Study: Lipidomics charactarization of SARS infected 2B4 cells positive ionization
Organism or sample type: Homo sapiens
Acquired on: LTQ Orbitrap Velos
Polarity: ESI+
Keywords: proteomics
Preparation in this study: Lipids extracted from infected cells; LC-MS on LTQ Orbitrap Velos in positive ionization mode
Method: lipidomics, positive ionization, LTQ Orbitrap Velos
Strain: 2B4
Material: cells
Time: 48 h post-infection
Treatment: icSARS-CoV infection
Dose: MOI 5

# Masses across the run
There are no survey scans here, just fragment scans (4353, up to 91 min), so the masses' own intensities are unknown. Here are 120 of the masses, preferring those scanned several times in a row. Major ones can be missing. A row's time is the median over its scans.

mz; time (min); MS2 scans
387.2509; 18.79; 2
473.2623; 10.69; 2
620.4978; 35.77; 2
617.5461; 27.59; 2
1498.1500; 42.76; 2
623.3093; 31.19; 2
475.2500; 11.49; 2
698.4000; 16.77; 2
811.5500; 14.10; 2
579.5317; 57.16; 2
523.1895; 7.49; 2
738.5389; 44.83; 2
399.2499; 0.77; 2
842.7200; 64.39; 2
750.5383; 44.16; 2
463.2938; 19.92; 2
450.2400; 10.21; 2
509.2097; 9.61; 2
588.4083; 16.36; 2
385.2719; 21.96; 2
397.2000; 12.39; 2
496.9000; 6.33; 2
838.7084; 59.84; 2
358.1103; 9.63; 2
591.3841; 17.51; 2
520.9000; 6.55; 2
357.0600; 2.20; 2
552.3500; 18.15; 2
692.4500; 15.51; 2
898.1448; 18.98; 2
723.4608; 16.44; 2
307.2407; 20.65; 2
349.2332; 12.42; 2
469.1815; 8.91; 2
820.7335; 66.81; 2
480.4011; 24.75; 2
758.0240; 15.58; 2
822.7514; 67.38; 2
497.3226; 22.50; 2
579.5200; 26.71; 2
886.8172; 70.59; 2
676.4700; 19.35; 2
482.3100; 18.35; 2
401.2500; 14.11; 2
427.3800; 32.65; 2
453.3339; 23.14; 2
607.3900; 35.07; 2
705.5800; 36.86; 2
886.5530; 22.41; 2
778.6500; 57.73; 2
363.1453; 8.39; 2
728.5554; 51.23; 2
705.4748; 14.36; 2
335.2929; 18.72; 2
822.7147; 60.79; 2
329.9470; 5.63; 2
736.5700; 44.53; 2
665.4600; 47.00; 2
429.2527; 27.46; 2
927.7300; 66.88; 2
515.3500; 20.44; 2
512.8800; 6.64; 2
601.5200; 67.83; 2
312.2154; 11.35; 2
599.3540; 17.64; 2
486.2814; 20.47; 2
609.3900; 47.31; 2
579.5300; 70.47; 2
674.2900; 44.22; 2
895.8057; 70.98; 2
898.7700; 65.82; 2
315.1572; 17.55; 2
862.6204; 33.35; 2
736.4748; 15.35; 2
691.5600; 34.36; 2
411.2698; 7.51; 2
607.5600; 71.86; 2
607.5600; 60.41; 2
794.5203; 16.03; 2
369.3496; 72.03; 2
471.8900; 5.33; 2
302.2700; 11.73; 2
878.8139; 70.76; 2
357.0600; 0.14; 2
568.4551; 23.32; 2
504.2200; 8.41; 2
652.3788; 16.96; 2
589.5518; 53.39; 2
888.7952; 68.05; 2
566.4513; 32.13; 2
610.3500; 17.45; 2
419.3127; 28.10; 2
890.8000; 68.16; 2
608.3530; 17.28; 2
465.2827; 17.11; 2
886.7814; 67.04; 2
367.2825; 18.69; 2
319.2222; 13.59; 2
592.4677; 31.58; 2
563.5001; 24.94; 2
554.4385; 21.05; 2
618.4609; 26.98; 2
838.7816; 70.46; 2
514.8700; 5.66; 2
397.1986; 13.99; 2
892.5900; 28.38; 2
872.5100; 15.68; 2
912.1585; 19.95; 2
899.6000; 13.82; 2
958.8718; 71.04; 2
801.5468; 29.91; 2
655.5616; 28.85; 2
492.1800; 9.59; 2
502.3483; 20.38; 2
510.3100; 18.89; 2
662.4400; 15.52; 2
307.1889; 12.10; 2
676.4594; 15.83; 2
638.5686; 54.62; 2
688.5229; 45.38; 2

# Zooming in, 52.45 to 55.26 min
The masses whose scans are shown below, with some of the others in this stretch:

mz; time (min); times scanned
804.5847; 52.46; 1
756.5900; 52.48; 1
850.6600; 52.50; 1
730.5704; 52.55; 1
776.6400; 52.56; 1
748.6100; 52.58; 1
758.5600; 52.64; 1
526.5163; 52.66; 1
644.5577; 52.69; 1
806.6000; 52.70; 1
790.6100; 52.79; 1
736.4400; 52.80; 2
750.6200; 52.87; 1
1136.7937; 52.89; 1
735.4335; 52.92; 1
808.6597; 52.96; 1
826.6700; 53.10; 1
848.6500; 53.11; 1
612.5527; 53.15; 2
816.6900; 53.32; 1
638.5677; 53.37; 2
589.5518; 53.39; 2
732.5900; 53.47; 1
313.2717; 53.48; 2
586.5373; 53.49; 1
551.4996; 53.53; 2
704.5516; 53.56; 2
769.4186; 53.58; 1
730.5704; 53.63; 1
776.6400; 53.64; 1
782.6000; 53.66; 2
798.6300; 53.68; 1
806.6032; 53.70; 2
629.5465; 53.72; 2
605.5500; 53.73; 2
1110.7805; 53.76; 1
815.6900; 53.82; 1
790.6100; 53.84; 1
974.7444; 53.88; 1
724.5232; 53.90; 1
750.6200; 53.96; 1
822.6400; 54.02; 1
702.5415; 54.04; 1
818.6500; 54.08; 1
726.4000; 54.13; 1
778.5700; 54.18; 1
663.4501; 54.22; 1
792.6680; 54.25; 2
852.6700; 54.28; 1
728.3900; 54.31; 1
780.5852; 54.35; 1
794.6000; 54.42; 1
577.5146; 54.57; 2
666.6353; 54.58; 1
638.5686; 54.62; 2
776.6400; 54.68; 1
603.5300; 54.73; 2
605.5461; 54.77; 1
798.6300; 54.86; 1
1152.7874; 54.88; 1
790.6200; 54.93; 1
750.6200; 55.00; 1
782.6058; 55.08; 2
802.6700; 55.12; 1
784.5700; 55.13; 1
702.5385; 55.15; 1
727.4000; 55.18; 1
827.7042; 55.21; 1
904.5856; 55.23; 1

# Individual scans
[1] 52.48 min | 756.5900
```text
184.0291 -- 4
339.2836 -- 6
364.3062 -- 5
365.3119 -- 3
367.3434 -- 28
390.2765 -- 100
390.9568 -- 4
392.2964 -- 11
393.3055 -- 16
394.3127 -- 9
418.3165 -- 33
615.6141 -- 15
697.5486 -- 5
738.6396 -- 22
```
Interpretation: Tentative composition C43H83NO7P+. A better scan would help confirm this.
Peaks: 697.5486 C41H78O6P+ (C2H5NO lost)

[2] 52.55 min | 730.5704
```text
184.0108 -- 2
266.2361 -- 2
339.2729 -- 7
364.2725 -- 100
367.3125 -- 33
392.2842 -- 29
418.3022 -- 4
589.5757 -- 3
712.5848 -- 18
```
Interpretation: Composition C41H81NO7P+; not identified further. Likely class: Glycerophospholipids.

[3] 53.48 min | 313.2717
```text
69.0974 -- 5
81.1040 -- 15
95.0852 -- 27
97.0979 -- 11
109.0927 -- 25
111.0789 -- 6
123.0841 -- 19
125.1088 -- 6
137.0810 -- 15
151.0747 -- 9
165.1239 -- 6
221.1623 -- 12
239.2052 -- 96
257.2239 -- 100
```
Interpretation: Tentative composition C19H37O3+. Much of the strong signal is not assigned to this ion.

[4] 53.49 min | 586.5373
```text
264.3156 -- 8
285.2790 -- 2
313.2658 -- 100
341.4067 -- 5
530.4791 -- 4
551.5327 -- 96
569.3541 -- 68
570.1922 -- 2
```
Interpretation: Composition C35H72NO5+; not identified further. A better scan would help confirm this. Much of the strong signal is not assigned to this ion.

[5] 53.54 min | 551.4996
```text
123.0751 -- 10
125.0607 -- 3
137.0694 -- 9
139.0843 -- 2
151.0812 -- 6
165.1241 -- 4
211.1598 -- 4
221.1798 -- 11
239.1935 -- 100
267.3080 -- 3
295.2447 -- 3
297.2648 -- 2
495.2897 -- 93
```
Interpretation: Composition C35H67O4+; not identified further. A better scan would help confirm this.

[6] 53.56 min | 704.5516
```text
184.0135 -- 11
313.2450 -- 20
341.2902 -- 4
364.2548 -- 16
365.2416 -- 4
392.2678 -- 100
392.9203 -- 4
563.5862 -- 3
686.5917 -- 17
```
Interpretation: Tentative composition C39H79NO7P+. Likely class: Glycerophospholipids. A better scan would help confirm this.

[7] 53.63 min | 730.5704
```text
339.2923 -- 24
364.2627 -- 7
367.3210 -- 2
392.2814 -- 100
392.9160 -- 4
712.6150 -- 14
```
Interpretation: Composition C41H81NO7P+; not identified further. Likely class: Glycerophospholipids.
Peaks: 364.2627 C25H34NO+

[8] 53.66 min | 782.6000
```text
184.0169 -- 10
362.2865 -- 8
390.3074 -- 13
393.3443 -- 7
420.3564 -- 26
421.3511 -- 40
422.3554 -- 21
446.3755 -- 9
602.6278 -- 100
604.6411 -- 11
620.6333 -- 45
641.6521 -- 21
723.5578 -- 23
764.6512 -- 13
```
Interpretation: Tentative composition C45H85NO7P+. A better scan would help confirm this.

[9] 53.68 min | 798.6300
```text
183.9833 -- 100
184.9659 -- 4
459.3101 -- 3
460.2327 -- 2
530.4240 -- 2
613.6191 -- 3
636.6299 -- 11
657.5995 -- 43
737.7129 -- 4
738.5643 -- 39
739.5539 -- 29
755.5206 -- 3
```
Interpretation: Tentative composition C46H89NO7P+. A better scan would help confirm this. Much of the strong signal is not assigned to this ion.

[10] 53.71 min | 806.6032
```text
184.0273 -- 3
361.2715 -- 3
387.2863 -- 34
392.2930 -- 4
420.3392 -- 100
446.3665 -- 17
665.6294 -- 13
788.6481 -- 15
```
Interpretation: Composition C47H85NO7P+; not identified further. A better scan would help confirm this.

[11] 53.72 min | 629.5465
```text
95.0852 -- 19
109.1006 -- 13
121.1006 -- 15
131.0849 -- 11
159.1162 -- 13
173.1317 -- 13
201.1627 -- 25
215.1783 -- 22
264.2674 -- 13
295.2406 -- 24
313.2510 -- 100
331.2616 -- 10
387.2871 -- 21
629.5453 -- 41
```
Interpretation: Composition C41H73O4+; not identified further. Likely class: Glycerolipids.
Peaks: 629.5453 C41H73O4+ precursor; 387.2871 C25H39O3+; 331.2616 C22H35O2+; 313.2510 C22H33O+; 295.2406 C22H31+; 215.1783 C16H23+; 201.1627 C15H21+; 173.1317 C13H17+; 159.1162 C12H15+; 131.0849 C10H11+; 121.1006 C9H13+; 109.1006 C8H13+; 95.0852 C7H11+

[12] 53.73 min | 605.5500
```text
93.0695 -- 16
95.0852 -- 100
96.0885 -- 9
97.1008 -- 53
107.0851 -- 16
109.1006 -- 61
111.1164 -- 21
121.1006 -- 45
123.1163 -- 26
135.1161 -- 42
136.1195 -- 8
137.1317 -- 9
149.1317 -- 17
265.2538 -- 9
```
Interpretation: Composition C39H73O4+; not identified further. Likely class: Glycerolipids.
Peaks: 149.1317 C11H17+; 137.1317 C10H17+; 135.1161 C10H15+; 123.1163 C9H15+; 121.1006 C9H13+; 111.1164 C8H15+; 109.1006 C8H13+; 107.0851 C8H11+; 97.1008 C7H13+; 95.0852 C7H11+; 93.0695 C7H9+

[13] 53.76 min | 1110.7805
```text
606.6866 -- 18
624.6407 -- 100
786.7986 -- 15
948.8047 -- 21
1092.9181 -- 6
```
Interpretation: [M+H]+ of C58H111NO18; a weak lead is CCCCCCCCCCCCCCCCCCCCCC(=O)NC(COC1OC(COC2OC(CO)C(OC3OC(CO)C(O)C(O)C3O)C(O)C2O)C(O)C(O)C1O)C(O)CCCCCCCCCCCCCCC or something close to it. A better scan would help confirm this.
Peaks: 948.8047 C54H110NO11+; 624.6407 C44H82N+
Possible structures for C58H111NO18 [M+H]+ (probability): CCCCCCCCCCCCCCCCCCCCCC(=O)NC(COC1OC(COC2OC(CO)C(OC3OC(CO)C(O)C(O)C3O)C(O)C2O)C(O)C(O)C1O)C(O)CCCCCCCCCCCCCCC (21%); Gb3Cer d18:0/22:0, CCCCCCCCCCCCCCCCCCCCCC(=O)NC(COC1OC(CO)C(OC2OC(CO)C(OC3OC(CO)C(O)C(O)C3O)C(O)C2O)C(O)C1O)C(O)CCCCCCCCCCCCCCC (11%); iGb3Cer d18:0/22:0, CCCCCCCCCCCCCCCCCCCCCC(=O)NC(COC1OC(CO)C(OC2OC(CO)C(O)C(OC3OC(CO)C(O)C(O)C3O)C2O)C(O)C1O)C(O)CCCCCCCCCCCCCCC (3%); not listed (65%)

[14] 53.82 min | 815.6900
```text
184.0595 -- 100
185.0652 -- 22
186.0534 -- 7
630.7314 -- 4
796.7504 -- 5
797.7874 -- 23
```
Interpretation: Tentative composition C51H92NO6+. What was isolated is the M+1 isotope of that ion.

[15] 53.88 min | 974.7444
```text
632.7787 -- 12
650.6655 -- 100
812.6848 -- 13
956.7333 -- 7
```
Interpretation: Tentative composition C54H104NO13+.

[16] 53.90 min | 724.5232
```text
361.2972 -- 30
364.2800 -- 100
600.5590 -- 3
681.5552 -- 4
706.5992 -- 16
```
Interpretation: Tentative composition C41H75NO7P+. A better scan would help confirm this.

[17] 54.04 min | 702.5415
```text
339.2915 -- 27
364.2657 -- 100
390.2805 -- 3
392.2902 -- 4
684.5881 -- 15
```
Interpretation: Composition C39H77NO7P+; not identified further. A better scan would help confirm this.

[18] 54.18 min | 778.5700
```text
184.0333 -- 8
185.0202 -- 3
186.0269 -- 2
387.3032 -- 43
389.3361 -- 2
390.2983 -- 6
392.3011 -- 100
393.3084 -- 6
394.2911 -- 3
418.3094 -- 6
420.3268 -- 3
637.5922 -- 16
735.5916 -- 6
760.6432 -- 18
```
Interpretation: Tentative composition C45H81NO7P+. A better scan would help confirm this.

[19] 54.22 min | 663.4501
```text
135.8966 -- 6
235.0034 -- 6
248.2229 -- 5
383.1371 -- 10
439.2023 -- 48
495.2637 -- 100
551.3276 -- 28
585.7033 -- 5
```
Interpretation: [M+H]+ of C42H63O4P; probably Tris(2,4-di-tert-butylphenyl)phosphate, CC(C)(C)c1ccc(OP(=O)(Oc2ccc(C(C)(C)C)cc2C(C)(C)C)Oc2ccc(C(C)(C)C)cc2C(C)(C)C)c(C(C)(C)C)c1 or a near isomer. Likely class: Organic phosphoric acids and derivatives.
Peaks: 551.3276 C34H48O4P+; 495.2637 C30H40O4P+; 439.2023 C26H32O4P+; 383.1371 C22H24O4P+
Possible structures for C42H63O4P [M+H]+ (probability): Tris(2,4-di-tert-butylphenyl)phosphate, CC(C)(C)c1ccc(OP(=O)(Oc2ccc(C(C)(C)C)cc2C(C)(C)C)Oc2ccc(C(C)(C)C)cc2C(C)(C)C)c(C(C)(C)C)c1 (38%); tris(3,5-ditert-butylphenyl) phosphate, CC(C)(C)c1cc(OP(=O)(Oc2cc(C(C)(C)C)cc(C(C)(C)C)c2)Oc2cc(C(C)(C)C)cc(C(C)(C)C)c2)cc(C(C)(C)C)c1 (4%); not listed (58%)

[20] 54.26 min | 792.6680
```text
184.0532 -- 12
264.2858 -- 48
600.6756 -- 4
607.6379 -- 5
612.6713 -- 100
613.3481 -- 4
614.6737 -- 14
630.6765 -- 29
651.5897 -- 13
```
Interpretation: Composition C48H90NO7+; not identified further. A better scan would help confirm this.

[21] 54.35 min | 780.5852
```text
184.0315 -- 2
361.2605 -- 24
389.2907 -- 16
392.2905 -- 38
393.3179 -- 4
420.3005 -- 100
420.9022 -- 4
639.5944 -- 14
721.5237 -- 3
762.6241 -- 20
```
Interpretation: Composition C45H83NO7P+; not identified further. Likely class: Glycerophospholipids.
Peaks: 392.2905 C20H43NO4P+; 389.2907 C24H39NO3+•; 361.2605 C22H35NO3+•

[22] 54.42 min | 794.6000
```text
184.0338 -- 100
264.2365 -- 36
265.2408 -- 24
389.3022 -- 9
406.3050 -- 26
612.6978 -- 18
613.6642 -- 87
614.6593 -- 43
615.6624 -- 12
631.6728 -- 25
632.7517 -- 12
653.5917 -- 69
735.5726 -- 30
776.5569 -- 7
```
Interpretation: Tentative composition C46H85NO7P+.

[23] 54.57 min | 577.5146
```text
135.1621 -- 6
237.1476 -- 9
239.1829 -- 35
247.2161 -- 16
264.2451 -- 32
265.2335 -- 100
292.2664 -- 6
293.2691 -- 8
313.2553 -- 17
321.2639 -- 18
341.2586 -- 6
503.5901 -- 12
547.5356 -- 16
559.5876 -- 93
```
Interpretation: Composition C37H69O4+; not identified further. A better scan would help confirm this. Much of the strong signal is not assigned to this ion.

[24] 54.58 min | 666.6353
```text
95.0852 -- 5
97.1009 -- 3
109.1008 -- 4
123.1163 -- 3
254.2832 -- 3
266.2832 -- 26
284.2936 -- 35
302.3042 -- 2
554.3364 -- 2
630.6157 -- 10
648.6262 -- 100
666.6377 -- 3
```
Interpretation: A weak lead: Cer 42:1;O3, C42H83NO4, [M+H]+.
Peaks: 666.6377 C42H84NO4+ precursor; 648.6262 C42H82NO3+ (H2O lost); 630.6157 C42H80NO2+ (2 H2O lost); 284.2936 C18H38NO+; 266.2832 C18H36N+; 95.0852 C7H11+

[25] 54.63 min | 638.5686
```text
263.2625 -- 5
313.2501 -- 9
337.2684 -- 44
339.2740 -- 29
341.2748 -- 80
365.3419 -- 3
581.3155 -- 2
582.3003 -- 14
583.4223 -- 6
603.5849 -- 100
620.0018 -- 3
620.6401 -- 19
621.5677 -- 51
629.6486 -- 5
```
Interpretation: Composition C39H76NO5+; not identified further. Much of the strong signal is not assigned to this ion.

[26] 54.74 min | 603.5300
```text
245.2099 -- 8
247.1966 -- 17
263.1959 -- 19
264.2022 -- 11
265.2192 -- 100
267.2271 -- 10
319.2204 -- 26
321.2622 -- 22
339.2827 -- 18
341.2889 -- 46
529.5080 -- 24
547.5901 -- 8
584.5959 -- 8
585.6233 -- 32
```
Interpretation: Composition C39H71O4+; not identified further. A better scan would help confirm this. Much of the strong signal is not assigned to this ion.

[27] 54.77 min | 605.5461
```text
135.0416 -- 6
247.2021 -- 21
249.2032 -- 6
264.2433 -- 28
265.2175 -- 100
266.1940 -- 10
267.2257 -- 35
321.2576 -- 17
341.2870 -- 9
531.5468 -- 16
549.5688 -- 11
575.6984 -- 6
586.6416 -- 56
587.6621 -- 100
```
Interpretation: Tentative composition C39H73O4+.

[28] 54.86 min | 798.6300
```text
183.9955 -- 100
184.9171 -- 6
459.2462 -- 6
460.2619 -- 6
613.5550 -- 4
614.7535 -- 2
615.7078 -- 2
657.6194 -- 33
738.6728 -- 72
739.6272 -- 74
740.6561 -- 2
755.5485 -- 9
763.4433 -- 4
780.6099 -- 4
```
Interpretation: Tentative composition C46H89NO7P+. A better scan would help confirm this.

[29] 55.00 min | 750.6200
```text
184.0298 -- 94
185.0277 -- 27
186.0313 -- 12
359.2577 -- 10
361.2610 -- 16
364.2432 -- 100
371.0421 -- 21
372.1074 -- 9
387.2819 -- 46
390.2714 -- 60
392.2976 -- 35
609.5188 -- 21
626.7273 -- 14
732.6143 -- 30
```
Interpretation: Tentative composition C45H84NO7+.

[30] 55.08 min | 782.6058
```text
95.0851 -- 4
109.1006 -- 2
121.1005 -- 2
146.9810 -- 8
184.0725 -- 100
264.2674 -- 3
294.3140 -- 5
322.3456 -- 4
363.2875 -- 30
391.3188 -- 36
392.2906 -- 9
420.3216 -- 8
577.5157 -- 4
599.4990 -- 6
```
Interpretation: Tentative composition C45H85NO7P+.
Peaks: 599.4990 C39H67O4+; 420.3216 C22H47NO4P+; 392.2906 C20H43NO4P+; 391.3188 C25H43O3+; 363.2875 C23H39O3+; 322.3456 C22H44N+; 294.3140 C20H40N+; 184.0725 C5H15NO4P+; 95.0851 C7H11+

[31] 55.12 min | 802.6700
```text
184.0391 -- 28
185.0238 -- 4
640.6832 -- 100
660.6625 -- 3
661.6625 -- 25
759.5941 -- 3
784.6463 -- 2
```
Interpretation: Tentative composition C46H92NO9+. A better scan would help confirm this.

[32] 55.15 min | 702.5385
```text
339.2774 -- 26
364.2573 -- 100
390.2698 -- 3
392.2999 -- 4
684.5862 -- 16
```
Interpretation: Composition C39H77NO7P+; not identified further.

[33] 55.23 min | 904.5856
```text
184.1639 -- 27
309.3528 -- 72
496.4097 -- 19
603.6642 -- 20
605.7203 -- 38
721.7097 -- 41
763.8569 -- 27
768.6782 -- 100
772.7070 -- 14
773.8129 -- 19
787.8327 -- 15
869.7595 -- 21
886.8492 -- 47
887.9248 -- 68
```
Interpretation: Tentative composition C47H87NO13P+. Much of the strong signal is not assigned to this ion.

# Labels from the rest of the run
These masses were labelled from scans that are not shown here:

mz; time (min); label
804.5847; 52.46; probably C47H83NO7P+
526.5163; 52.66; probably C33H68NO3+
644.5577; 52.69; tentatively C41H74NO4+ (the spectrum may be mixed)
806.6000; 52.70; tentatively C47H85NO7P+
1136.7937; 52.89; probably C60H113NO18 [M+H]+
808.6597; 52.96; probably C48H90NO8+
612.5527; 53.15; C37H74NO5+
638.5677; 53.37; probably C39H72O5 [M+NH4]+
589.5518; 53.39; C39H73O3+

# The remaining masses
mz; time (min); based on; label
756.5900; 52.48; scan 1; tentatively C43H83NO7P+
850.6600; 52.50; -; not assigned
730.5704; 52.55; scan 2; C41H81NO7P+
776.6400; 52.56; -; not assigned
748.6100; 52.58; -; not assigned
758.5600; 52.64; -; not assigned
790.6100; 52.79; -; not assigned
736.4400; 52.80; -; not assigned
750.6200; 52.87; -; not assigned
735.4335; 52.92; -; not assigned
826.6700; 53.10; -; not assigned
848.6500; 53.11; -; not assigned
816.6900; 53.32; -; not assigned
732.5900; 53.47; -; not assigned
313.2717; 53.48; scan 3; tentatively C19H37O3+ (the spectrum may be mixed)
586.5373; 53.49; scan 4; probably C35H72NO5+ (the spectrum may be mixed)
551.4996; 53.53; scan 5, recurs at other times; probably C35H67O4+ (perhaps background, or a peak's tail)
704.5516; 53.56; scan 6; tentatively C39H79NO7P+
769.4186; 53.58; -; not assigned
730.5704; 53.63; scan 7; C41H81NO7P+
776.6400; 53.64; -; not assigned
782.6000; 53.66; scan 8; tentatively C45H85NO7P+
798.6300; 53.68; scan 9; tentatively C46H89NO7P+ (the spectrum may be mixed)
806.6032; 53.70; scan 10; probably C47H85NO7P+
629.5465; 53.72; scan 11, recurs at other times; C41H73O4+ (perhaps background, or a peak's tail)
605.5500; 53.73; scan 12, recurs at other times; C39H73O4+ (perhaps background, or a peak's tail)
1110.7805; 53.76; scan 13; tentatively CCCCCCCCCCCCCCCCCCCCCC(=O)NC(COC1OC(COC2OC(CO)C(OC3OC(CO)C(O)C(O)C3O)C(O)C2O)C(O)C(O)C1O)C(O)CCCCCCCCCCCCCCC or an isomer, C58H111NO18 [M+H]+
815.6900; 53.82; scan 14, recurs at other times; perhaps an isotope peak of C51H92NO6+ (perhaps background, or a peak's tail)
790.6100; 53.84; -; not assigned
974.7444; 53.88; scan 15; tentatively C54H104NO13+
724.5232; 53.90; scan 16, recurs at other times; tentatively C41H75NO7P+ (perhaps background, or a peak's tail)
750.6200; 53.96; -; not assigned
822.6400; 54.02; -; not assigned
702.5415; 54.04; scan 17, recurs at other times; probably C39H77NO7P+ (perhaps background, or a peak's tail)
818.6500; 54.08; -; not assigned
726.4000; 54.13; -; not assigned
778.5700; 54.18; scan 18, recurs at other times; tentatively C45H81NO7P+ (perhaps background, or a peak's tail)
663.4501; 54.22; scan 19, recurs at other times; likely Tris(2,4-di-tert-butylphenyl)phosphate or an isomer, C42H63O4P [M+H]+, usually a lab contaminant (perhaps background, or a peak's tail)
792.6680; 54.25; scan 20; probably C48H90NO7+
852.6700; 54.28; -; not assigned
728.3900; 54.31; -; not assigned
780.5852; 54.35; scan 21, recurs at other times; C45H83NO7P+ (perhaps background, or a peak's tail)
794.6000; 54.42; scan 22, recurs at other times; tentatively C46H85NO7P+ (perhaps background, or a peak's tail)
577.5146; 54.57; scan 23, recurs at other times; probably C37H69O4+ (the spectrum may be mixed) (perhaps background, or a peak's tail)
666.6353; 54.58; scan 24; tentatively Cer 42:1;O3, C42H83NO4 [M+H]+
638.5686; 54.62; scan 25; probably C39H76NO5+ (the spectrum may be mixed)
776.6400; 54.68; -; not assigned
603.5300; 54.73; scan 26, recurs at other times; probably C39H71O4+ (the spectrum may be mixed) (perhaps background, or a peak's tail)
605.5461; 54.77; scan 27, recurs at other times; tentatively C39H73O4+ (perhaps background, or a peak's tail)
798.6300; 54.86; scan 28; tentatively C46H89NO7P+
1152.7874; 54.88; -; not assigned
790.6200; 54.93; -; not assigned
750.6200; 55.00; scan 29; tentatively C45H84NO7+
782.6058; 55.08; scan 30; tentatively C45H85NO7P+
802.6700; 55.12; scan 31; tentatively C46H92NO9+
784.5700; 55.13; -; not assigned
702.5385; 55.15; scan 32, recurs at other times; probably C39H77NO7P+ (perhaps background, or a peak's tail)
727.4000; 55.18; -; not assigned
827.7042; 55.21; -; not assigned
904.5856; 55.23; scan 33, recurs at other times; tentatively C47H87NO13P+ (the spectrum may be mixed) (perhaps background, or a peak's tail)